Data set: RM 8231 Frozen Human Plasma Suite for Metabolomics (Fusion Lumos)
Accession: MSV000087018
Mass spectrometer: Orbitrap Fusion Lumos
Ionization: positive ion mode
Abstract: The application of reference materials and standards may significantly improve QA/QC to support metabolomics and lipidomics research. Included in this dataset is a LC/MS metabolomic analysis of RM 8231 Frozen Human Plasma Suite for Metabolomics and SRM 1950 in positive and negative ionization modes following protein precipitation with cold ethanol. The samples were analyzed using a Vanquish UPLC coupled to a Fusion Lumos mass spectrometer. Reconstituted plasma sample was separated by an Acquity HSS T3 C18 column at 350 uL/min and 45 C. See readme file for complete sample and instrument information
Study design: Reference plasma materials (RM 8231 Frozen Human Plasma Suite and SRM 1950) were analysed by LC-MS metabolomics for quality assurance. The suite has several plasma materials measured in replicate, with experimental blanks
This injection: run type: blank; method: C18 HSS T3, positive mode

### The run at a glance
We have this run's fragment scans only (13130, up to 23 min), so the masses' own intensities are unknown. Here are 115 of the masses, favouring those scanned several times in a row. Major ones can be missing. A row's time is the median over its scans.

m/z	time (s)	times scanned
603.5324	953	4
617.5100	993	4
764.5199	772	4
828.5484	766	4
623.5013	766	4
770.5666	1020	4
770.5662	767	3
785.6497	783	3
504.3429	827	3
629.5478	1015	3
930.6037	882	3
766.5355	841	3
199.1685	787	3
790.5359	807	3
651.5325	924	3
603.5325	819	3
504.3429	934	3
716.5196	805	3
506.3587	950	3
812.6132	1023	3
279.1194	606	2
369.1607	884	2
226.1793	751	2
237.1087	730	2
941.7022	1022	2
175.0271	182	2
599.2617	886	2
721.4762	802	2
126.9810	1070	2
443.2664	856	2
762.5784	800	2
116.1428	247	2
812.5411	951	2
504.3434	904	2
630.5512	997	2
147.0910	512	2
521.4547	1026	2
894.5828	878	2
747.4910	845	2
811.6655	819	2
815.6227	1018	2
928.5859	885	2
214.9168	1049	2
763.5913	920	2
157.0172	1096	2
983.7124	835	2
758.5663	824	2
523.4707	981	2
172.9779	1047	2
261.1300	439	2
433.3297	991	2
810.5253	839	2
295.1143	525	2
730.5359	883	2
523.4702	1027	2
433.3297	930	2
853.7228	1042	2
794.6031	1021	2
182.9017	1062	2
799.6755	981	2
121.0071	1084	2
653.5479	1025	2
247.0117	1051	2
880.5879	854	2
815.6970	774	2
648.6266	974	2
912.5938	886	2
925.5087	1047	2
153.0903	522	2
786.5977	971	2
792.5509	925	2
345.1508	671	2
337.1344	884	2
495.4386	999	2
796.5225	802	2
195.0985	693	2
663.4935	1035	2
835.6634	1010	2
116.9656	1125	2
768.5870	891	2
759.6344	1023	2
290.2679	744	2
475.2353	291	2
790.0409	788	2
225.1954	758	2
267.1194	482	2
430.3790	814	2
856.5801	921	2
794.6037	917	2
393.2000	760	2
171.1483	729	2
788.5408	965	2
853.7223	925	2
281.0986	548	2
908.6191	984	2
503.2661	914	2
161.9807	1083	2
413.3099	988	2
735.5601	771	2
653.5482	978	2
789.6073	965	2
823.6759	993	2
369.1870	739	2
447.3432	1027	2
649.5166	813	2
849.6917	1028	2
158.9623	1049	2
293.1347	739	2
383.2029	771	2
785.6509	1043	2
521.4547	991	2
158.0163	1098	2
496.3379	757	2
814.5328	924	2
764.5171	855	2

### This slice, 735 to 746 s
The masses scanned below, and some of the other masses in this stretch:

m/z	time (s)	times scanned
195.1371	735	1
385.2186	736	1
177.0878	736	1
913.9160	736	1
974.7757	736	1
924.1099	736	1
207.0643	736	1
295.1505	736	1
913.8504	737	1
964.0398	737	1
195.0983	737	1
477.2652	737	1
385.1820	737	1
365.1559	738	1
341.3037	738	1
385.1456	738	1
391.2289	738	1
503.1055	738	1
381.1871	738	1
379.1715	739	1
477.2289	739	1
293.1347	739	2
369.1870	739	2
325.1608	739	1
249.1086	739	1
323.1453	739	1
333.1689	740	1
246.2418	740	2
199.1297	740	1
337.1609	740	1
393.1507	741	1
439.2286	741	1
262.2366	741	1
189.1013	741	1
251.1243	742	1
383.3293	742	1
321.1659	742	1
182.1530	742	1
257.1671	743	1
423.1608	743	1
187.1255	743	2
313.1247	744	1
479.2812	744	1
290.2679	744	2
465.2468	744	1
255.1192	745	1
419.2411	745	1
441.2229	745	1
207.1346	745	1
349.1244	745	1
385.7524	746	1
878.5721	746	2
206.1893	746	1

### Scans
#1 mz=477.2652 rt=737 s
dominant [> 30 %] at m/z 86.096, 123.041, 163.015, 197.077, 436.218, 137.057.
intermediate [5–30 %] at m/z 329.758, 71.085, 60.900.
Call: By mass alone: 86.096 C5H12N+, 71.085 C5H11+.

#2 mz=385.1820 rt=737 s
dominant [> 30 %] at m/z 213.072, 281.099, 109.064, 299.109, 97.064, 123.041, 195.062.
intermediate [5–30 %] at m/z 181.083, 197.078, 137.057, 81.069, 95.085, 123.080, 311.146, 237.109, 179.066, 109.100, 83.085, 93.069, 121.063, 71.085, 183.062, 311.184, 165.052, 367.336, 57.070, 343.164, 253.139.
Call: By mass alone: 123.080 C8H11O+, 109.100 C8H13+, 109.064 C7H9O+, 97.064 C6H9O+, 95.085 C7H11+, 93.069 C7H9+, 83.085 C6H11+, 81.069 C6H9+, 71.085 C5H11+, 57.070 C4H9+.

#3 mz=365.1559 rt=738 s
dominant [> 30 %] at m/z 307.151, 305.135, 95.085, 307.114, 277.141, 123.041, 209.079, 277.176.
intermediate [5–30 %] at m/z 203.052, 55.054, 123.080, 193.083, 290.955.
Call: Mass differences fit C2H4O2 to 305.135. By mass alone: 123.080 C8H11O+, 95.085 C7H11+, 55.054 C4H7+.

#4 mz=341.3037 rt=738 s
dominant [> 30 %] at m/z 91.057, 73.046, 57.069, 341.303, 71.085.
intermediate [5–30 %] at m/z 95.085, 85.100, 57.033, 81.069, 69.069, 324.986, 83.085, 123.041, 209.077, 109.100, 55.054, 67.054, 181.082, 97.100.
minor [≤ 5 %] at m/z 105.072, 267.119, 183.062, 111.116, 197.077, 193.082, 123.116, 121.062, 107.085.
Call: Ion formula C21H41O3+; adduct and structure open.

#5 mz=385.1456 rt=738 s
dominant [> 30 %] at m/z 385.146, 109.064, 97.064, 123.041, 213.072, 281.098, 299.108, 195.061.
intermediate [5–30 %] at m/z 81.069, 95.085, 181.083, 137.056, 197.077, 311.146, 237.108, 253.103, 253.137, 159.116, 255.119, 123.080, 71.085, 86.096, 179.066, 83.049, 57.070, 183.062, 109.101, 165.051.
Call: Mass differences fit C5H8O4 to 253.103. By mass alone: 159.116 C12H15+, 123.080 C8H11O+, 109.101 C8H13+, 109.064 C7H9O+, 97.064 C6H9O+, 95.085 C7H11+, 86.096 C5H12N+, 83.049 C5H7O+, 81.069 C6H9+, 71.085 C5H11+, 57.070 C4H9+.

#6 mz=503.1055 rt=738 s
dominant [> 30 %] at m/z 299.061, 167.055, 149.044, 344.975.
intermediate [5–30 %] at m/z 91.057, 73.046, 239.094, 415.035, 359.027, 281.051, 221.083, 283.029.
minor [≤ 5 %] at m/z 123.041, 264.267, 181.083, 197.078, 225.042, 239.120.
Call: Likely siloxane background ion. Estimated probability 0.95.

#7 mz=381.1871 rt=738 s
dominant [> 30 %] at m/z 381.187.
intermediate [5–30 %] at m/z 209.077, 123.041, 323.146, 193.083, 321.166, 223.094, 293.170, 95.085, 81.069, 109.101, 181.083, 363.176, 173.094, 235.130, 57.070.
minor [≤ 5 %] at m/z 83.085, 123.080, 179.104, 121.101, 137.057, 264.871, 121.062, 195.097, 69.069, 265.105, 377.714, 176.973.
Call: Ion formula probably C18H30NaO7+. A better scan would help confirm this. Estimated probability 0.78.
Peaks: 381.187 C18H30NaO7+ precursor; 363.176 C18H28NaO6+ (H2O lost); 321.166 C18H25O5+; 293.170 C15H26NaO4+ (C3H4O3 lost); 209.077 C9H14NaO4+ (C9H16O3 lost); 195.097 C9H16NaO3+ (C9H14O4 lost); 193.083 C9H14NaO3+ (C9H16O4 lost); 181.083 C8H14NaO3+; 173.094 C12H13O+; 137.057 C6H10NaO2+; 123.080 C8H11O+; 123.041 C5H8NaO2+; 121.101 C9H13+; 121.062 C6H10NaO+; 109.101 C8H13+; 95.085 C7H11+; 83.085 C6H11+; 81.069 C6H9+; 69.069 C5H9+; 57.070 C4H9+

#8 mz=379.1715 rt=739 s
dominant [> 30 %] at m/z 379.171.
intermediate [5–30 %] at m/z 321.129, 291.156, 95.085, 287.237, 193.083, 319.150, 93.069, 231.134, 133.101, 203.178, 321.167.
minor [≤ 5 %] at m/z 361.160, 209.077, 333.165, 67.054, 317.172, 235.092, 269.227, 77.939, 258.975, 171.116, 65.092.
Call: Ion formula probably C18H28NaO7+. Estimated probability 0.80.
Peaks: 379.171 C18H28NaO7+ precursor; 361.160 C18H26NaO6+ (H2O lost); 333.165 C17H26NaO5+ (CH2O2 lost); 321.167 C18H25O5+; 321.129 C15H22NaO6+ (C3H6O lost); 319.150 C16H24NaO5+ (C2H4O2 lost); 291.156 C17H23O4+; 235.092 C11H16NaO4+ (C7H12O3 lost); 231.134 C13H20NaO2+ (C5H8O5 lost); 209.077 C9H14NaO4+ (C9H14O3 lost); 203.178 C15H23+ (C3H5NaO7 lost); 193.083 C9H14NaO3+ (C9H14O4 lost); 171.116 C13H15+; 133.101 C10H13+; 95.085 C7H11+; 93.069 C7H9+; 67.054 C5H7+

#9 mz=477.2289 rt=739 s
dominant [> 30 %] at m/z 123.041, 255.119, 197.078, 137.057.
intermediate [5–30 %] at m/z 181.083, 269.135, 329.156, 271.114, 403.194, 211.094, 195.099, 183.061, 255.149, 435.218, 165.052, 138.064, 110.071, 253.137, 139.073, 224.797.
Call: Ion formula probably C20H38NaO11+. Estimated probability 0.56.
Peaks: 435.218 C18H36NaO10+ (C2H2O lost); 403.194 C19H31O9+; 271.114 C11H20NaO6+; 269.135 C12H22NaO5+; 255.119 C11H20NaO5+; 211.094 C9H16NaO4+; 197.078 C8H14NaO4+; 183.061 C7H12NaO4+; 181.083 C8H14NaO3+; 165.052 C7H10NaO3+; 139.073 C6H12NaO2+; 137.057 C6H10NaO2+; 123.041 C5H8NaO2+

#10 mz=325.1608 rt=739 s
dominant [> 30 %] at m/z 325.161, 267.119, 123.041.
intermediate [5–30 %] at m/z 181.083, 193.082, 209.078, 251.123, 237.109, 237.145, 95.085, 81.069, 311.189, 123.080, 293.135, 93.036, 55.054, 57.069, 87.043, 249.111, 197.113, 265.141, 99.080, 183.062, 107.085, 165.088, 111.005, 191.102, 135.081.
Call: Ion formula probably C15H26NaO6+. Estimated probability 0.84.
Peaks: 325.161 C15H26NaO6+ precursor; 293.135 C14H22NaO5+ (CH4O lost); 267.119 C12H20NaO5+ (C3H6O lost); 265.141 C15H21O4+; 251.123 C12H20NaO4+ (C3H6O2 lost); 237.145 C12H22NaO3+ (C3H4O3 lost); 209.078 C9H14NaO4+ (C6H12O2 lost); 197.113 C9H18NaO3+ (C6H8O3 lost); 193.082 C9H14NaO3+ (C6H12O3 lost); 191.102 C10H16NaO2+ (C5H10O4 lost); 183.062 C7H12NaO4+ (C8H14O2 lost); 181.083 C8H14NaO3+ (C7H12O3 lost); 165.088 C8H14NaO2+ (C7H12O4 lost); 123.080 C8H11O+; 123.041 C5H8NaO2+; 111.005 C3H4NaO3+; 107.085 C8H11+; 99.080 C6H11O+; 95.085 C7H11+; 87.043 C4H7O2+; 81.069 C6H9+; 57.069 C4H9+; 55.054 C4H7+

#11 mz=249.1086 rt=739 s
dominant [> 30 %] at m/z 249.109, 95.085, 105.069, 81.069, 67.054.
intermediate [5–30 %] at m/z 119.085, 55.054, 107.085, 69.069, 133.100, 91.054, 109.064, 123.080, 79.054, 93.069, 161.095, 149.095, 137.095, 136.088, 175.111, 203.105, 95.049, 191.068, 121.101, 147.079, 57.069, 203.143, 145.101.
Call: Ion formula probably C12H18NaO4+. A better scan would help confirm this. Estimated probability 0.78.
Peaks: 249.109 C12H18NaO4+ precursor; 175.111 C12H15O+; 161.095 C11H13O+; 149.095 C10H13O+ (C2H5NaO3 lost); 147.079 C10H11O+; 145.101 C11H13+; 137.095 C9H13O+ (C3H5NaO3 lost); 136.088 C9H12O+•; 133.100 C10H13+ (C2H5NaO4 lost); 123.080 C8H11O+ (C4H7NaO3 lost); 121.101 C9H13+ (C3H5NaO4 lost); 119.085 C9H11+ (C3H7NaO4 lost); 109.064 C7H9O+ (C5H9NaO3 lost); 107.085 C8H11+ (C4H7NaO4 lost); 105.069 C8H9+ (C4H9NaO4 lost); 95.085 C7H11+ (C5H7NaO4 lost); 95.049 C6H7O+ (C6H11NaO3 lost); 93.069 C7H9+ (C5H9NaO4 lost); 91.054 C7H7+ (C5H11NaO4 lost); 81.069 C6H9+ (C6H9NaO4 lost); 79.054 C6H7+ (C6H11NaO4 lost); 69.069 C5H9+ (C7H9NaO4 lost); 67.054 C5H7+ (C7H11NaO4 lost); 57.069 C4H9+ (C8H9NaO4 lost); 55.054 C4H7+ (C8H11NaO4 lost)

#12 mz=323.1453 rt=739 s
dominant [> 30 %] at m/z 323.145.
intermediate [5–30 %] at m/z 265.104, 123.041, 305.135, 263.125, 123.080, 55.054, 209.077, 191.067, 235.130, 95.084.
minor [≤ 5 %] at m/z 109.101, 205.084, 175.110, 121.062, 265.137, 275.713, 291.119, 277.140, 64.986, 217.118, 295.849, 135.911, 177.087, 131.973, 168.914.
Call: C15H24NaO6+; most likely C15H24O6 as [M+Na]+. No structure assigned. Estimated probability 0.84.
Peaks: 323.145 C15H24NaO6+ precursor; 291.119 C14H20NaO5+ (CH4O lost); 277.140 C14H22NaO4+ (CH2O2 lost); 263.125 C15H19O4+; 235.130 C14H19O3+; 217.118 C12H18NaO2+ (C3H6O4 lost); 209.077 C9H14NaO4+ (C6H10O2 lost); 205.084 C12H13O3+; 191.067 C9H12NaO3+ (C6H12O3 lost); 177.087 C9H14NaO2+ (C6H10O4 lost); 175.110 C12H15O+; 123.080 C8H11O+; 123.041 C5H8NaO2+; 121.062 C6H10NaO+; 109.101 C8H13+; 95.084 C7H11+; 55.054 C4H7+

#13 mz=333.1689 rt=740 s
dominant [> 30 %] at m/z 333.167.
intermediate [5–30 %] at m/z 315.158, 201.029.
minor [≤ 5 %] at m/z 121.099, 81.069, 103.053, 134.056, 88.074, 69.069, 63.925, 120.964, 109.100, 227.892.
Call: Ion formula probably C19H25O5+. Estimated probability 0.79.
Structure candidates for C19H24O5 [M+H]+, most likely first: CC1CC=CC2C(O)C3OC4=C(C(=O)OC42CC3C)C(=O)C(C)C1: 16%; Greensporone C, COc1cc(O)cc2c1C(=O)OC(C)CCCCCC=CC(=O)C2: 9%; COc1cc(O)cc2c1C(=O)OC(C)CCCC(=O)CCCC=C2: 4%; not listed: 71%
Peaks: 333.167 C19H25O5+ precursor; 315.158 C19H23O4+ (H2O lost); 121.099 C9H13+; 109.100 C8H13+; 103.053 C8H7+; 81.069 C6H9+; 69.069 C5H9+

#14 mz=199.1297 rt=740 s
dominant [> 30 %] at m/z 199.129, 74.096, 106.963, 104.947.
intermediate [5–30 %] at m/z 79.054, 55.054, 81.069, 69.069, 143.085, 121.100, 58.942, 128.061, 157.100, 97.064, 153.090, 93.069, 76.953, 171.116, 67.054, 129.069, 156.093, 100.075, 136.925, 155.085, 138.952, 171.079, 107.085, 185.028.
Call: By mass alone: 153.090 C9H13O2+, 74.096 C4H12N+.

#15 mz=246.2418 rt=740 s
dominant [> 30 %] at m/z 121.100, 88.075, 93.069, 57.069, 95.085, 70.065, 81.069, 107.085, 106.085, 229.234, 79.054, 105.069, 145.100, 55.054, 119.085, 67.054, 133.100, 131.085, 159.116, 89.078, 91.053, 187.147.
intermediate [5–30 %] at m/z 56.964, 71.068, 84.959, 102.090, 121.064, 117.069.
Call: Ion formula C14H32NO2+; adduct and structure open. A better scan would help confirm this. Estimated probability 0.96.
Peaks: 121.100 C9H13+; 107.085 C8H11+; 95.085 C7H11+; 93.069 C7H9+; 81.069 C6H9+; 79.054 C6H7+; 67.054 C5H7+; 57.069 C4H9+ (C10H23NO2 lost); 55.054 C4H7+

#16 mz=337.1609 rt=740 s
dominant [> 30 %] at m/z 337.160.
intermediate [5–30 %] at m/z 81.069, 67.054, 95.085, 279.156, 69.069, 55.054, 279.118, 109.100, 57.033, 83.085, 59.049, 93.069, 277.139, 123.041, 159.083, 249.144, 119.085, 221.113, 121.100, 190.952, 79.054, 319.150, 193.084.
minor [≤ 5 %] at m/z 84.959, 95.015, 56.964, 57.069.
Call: C16H26NaO6+; most likely C16H26O6 as [M+Na]+. No structure assigned. Estimated probability 0.74.
Peaks: 337.160 C16H26NaO6+ precursor; 319.150 C16H24NaO5+ (H2O lost); 279.156 C14H24NaO4+ (C2H2O2 lost); 279.118 C13H20NaO5+ (C3H6O lost); 277.139 C14H22NaO4+ (C2H4O2 lost); 249.144 C13H22NaO3+ (C3H4O3 lost); 221.113 C11H18NaO3+ (C5H8O3 lost); 193.084 C11H13O3+; 123.041 C5H8NaO2+; 121.100 C9H13+; 119.085 C9H11+; 109.100 C8H13+; 95.085 C7H11+; 93.069 C7H9+; 83.085 C6H11+; 81.069 C6H9+; 79.054 C6H7+; 69.069 C5H9+; 67.054 C5H7+; 59.049 C3H7O+; 57.069 C4H9+; 57.033 C3H5O+; 55.054 C4H7+

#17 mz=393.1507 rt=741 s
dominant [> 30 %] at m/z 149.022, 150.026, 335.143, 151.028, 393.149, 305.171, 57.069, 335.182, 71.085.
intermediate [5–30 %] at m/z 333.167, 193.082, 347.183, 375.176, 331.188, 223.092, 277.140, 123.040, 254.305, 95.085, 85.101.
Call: Ion formula probably C18H26NaO8+. A better scan would help confirm this. Estimated probability 0.78.
Structure candidates for C18H26O8 [M+Na]+, most likely first: Boronolide, CCCCC(OC(C)=O)C(OC(C)=O)C(OC(C)=O)C1CC=CC(=O)O1: 8%; CC(=O)OC(C)CC(CC(CC1CC=CC(=O)O1)OC(C)=O)OC(C)=O: 3%; not listed: 89%
Peaks: 393.149 C18H26NaO8+ precursor; 335.143 C16H24NaO6+ (C2H2O2 lost); 305.171 C16H26NaO4+ (C2O4 lost); 277.140 C14H22NaO4+ (C4H4O4 lost); 223.092 C10H16NaO4+ (C8H10O4 lost); 193.082 C9H14NaO3+; 149.022 C8H5O3+; 123.040 C5H8NaO2+; 95.085 C7H11+; 85.101 C6H13+; 71.085 C5H11+; 57.069 C4H9+

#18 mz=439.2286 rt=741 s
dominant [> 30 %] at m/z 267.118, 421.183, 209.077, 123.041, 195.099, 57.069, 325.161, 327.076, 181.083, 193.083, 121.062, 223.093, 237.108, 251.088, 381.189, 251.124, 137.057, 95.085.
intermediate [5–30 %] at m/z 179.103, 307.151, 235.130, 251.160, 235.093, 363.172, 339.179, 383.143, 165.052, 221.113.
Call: C21H36NaO8+; most likely C21H36O8 as [M+Na]+. No structure assigned. Estimated probability 0.91.
Peaks: 339.179 C18H27O6+; 325.161 C15H26NaO6+ (C6H10O2 lost); 267.118 C12H20NaO5+ (C9H16O3 lost); 251.160 C13H24NaO3+ (C8H12O5 lost); 251.124 C12H20NaO4+ (C9H16O4 lost); 251.088 C11H16NaO5+ (C10H20O3 lost); 237.108 C11H18NaO4+; 235.130 C12H20NaO3+; 235.093 C11H16NaO4+; 223.093 C10H16NaO4+; 221.113 C11H18NaO3+; 209.077 C9H14NaO4+; 195.099 C9H16NaO3+; 193.083 C9H14NaO3+; 181.083 C8H14NaO3+; 179.103 C9H16NaO2+; 165.052 C7H10NaO3+; 137.057 C6H10NaO2+; 123.041 C5H8NaO2+; 121.062 C6H10NaO+; 95.085 C7H11+; 57.069 C4H9+

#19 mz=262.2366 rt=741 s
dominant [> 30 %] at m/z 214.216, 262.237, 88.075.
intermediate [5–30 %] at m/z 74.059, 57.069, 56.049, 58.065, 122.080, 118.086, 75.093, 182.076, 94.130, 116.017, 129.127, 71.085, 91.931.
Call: Formula candidates: C14H32NO3+ 0.85. Assuming C14H32NO3+: fragments: 214.216 C13H28NO+, 129.127 C8H17O+, 122.080 C4H12NO3+, 118.086 C5H12NO2+, 88.075 C4H10NO+, 74.059 C3H8NO+, 71.085 C5H11+, 58.065 C3H8N+, 57.069 C4H9+, 56.049 C3H6N+.

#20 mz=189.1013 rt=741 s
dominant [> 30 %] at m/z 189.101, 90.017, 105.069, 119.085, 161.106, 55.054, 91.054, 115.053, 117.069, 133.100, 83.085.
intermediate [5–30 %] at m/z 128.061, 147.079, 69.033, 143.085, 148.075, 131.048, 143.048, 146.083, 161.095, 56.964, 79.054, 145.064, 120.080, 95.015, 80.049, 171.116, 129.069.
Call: Ion formula probably C11H13N2O+. A better scan would help confirm this. Estimated probability 0.87.
Peaks: 189.101 C11H13N2O+ precursor; 161.106 C10H13N2+ (CO lost); 148.075 C9H10NO+ (C2H3N lost); 147.079 C10H11O+ (CH2N2 lost); 146.083 C9H10N2+•; 145.064 C10H9O+ (CH4N2 lost); 143.048 C10H7O+ (CH6N2 lost); 133.100 C10H13+ (CN2O lost); 131.048 C9H7O+ (C2H6N2 lost); 129.069 C10H9+ (CH4N2O lost); 128.061 C10H8+•; 120.080 C8H10N+ (C3H3NO lost); 119.085 C9H11+ (C2H2N2O lost); 117.069 C9H9+ (C2H4N2O lost); 115.053 C9H7+ (C2H6N2O lost); 105.069 C8H9+ (C3H4N2O lost); 91.054 C7H7+ (C4H6N2O lost); 80.049 C5H6N+ (C6H7NO lost); 79.054 C6H7+ (C5H6N2O lost); 69.033 C4H5O+ (C7H8N2 lost); 55.054 C4H7+ (C7H6N2O lost)

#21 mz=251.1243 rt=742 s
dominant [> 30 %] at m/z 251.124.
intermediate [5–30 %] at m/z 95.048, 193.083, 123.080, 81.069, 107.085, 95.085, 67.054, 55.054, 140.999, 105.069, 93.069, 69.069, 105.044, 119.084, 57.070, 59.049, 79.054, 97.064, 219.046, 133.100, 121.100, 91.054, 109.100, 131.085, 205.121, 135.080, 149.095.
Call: Ion formula probably C12H20NaO4+. The call may need more than this one scan. Estimated probability 0.54.
Peaks: 251.124 C12H20NaO4+ precursor; 149.095 C10H13O+; 135.080 C9H11O+; 133.100 C10H13+; 131.085 C10H11+; 123.080 C8H11O+ (C4H9NaO3 lost); 121.100 C9H13+ (C3H7NaO4 lost); 119.084 C9H11+; 109.100 C8H13+ (C4H7NaO4 lost); 107.085 C8H11+ (C4H9NaO4 lost); 105.069 C8H9+; 97.064 C6H9O+ (C6H11NaO3 lost); 95.085 C7H11+ (C5H9NaO4 lost); 95.048 C6H7O+ (C6H13NaO3 lost); 93.069 C7H9+ (C5H11NaO4 lost); 91.054 C7H7+; 81.069 C6H9+ (C6H11NaO4 lost); 79.054 C6H7+ (C6H13NaO4 lost); 69.069 C5H9+ (C7H11NaO4 lost); 67.054 C5H7+ (C7H13NaO4 lost); 59.049 C3H7O+ (C9H13NaO3 lost); 57.070 C4H9+ (C8H11NaO4 lost); 55.054 C4H7+ (C8H13NaO4 lost)

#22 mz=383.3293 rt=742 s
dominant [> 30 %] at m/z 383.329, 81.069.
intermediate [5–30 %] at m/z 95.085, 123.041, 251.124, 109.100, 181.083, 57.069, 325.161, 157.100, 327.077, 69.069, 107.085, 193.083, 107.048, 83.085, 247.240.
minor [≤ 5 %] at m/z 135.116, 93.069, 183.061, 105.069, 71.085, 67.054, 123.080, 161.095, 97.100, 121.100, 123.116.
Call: Ion formula C27H43O+; adduct and structure open. Estimated probability 0.98. Likely class: Steroids and steroid derivatives.
Structure candidates, most likely first: 7alpha,25-dihydroxycholesterol, CC(CCCC(C)(C)O)C1CCC2C3C(O)C=C4CC(O)CCC4(C)C3CCC12C as [M+H-2H2O]+: 19%; alfacalcidol, C=C1C(=CC=C2CCCC3(C)C2CCC3C(C)CCCC(C)C)CC(O)CC1O as [M+H-H2O]+: 10%; CC(C)CCCC(C)C1CCC2C3=CC=C4CC(=O)CCC4(C)C3CCC21C as [M+H]+: 8%; CC(C)CCCC(C)C1CCC2C3C=CC4CC(=O)C=CC4(C)C3CCC12C as [M+H]+: 6%; CC(C)CCCC(C)C1CCC2C3CC(=O)C4=CC=CCC4(C)C3CCC12C as [M+H]+: 5%; not listed: 52%
Peaks: 383.329 C27H43O+ precursor; 247.240 C18H31+ (C9H12O lost); 161.095 C11H13O+; 157.100 C12H13+; 135.116 C10H15+; 123.116 C9H15+; 123.080 C8H11O+; 121.100 C9H13+; 109.100 C8H13+; 107.085 C8H11+; 107.048 C7H7O+; 105.069 C8H9+; 97.100 C7H13+; 95.085 C7H11+; 93.069 C7H9+; 83.085 C6H11+; 81.069 C6H9+; 71.085 C5H11+; 69.069 C5H9+; 67.054 C5H7+; 57.069 C4H9+

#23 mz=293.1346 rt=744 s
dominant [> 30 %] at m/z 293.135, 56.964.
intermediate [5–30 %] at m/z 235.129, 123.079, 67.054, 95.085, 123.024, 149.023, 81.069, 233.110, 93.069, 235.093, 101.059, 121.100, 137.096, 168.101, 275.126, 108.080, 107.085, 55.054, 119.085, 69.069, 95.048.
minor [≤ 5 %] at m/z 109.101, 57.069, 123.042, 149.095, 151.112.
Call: Ion formula probably C14H22NaO5+. A better scan would help confirm this. Estimated probability 0.76.
Peaks: 293.135 C14H22NaO5+ precursor; 235.129 C12H20NaO3+ (C2H2O2 lost); 235.093 C11H16NaO4+ (C3H6O lost); 151.112 C10H15O+ (C4H7NaO4 lost); 149.095 C10H13O+ (C4H9NaO4 lost); 149.023 C8H5O3+; 137.096 C9H13O+ (C5H9NaO4 lost); 123.079 C8H11O+ (C6H11NaO4 lost); 123.042 C5H8NaO2+ (C9H14O3 lost); 121.100 C9H13+ (C5H9NaO5 lost); 119.085 C9H11+ (C5H11NaO5 lost); 109.101 C8H13+ (C6H9NaO5 lost); 107.085 C8H11+ (C6H11NaO5 lost); 101.059 C5H9O2+ (C9H13NaO3 lost); 95.085 C7H11+ (C7H11NaO5 lost); 95.048 C6H7O+ (C8H15NaO4 lost); 93.069 C7H9+; 81.069 C6H9+; 69.069 C5H9+; 67.054 C5H7+; 57.069 C4H9+; 55.054 C4H7+

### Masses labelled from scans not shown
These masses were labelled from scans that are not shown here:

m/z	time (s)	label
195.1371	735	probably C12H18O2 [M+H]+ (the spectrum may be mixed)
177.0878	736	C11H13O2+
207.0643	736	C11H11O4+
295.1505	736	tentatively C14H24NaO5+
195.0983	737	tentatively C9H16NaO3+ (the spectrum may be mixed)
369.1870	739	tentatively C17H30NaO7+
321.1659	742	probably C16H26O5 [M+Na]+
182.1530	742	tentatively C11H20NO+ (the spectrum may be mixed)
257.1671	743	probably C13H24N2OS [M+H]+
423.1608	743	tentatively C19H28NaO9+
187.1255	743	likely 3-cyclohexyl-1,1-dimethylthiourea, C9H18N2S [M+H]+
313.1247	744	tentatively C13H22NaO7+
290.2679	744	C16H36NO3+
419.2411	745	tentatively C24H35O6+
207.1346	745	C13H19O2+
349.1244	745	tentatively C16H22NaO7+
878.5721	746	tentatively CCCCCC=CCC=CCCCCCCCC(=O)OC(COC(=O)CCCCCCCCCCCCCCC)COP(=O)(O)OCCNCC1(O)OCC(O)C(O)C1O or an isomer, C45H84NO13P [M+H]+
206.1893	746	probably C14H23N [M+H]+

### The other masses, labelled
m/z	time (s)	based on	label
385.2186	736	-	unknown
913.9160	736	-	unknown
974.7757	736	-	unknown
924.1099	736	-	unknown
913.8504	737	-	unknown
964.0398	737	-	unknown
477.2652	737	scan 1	unknown
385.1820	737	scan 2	unknown
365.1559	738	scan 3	unknown
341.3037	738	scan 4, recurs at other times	probably C21H41O3+ (perhaps background, or a peak's tail)
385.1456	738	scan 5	unknown
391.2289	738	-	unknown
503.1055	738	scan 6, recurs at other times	probably a siloxane background ion (perhaps background, or a peak's tail)
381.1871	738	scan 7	tentatively C18H30NaO7+
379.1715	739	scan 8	tentatively C18H28NaO7+
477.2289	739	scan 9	tentatively C20H38NaO11+
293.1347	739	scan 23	tentatively C14H22NaO5+
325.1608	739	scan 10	tentatively C15H26NaO6+
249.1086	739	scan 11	tentatively C12H18NaO4+
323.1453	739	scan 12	probably C15H24O6 [M+Na]+
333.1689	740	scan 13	tentatively C19H25O5+
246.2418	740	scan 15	probably C14H32NO2+
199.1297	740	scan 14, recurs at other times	unknown (perhaps background, or a peak's tail)
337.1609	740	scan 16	probably C16H26O6 [M+Na]+
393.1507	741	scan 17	tentatively C18H26NaO8+
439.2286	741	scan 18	probably C21H36O8 [M+Na]+
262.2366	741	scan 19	unknown
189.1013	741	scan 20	tentatively C11H13N2O+
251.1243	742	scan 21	tentatively C12H20NaO4+
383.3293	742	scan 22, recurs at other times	C27H43O+ (perhaps background, or a peak's tail)
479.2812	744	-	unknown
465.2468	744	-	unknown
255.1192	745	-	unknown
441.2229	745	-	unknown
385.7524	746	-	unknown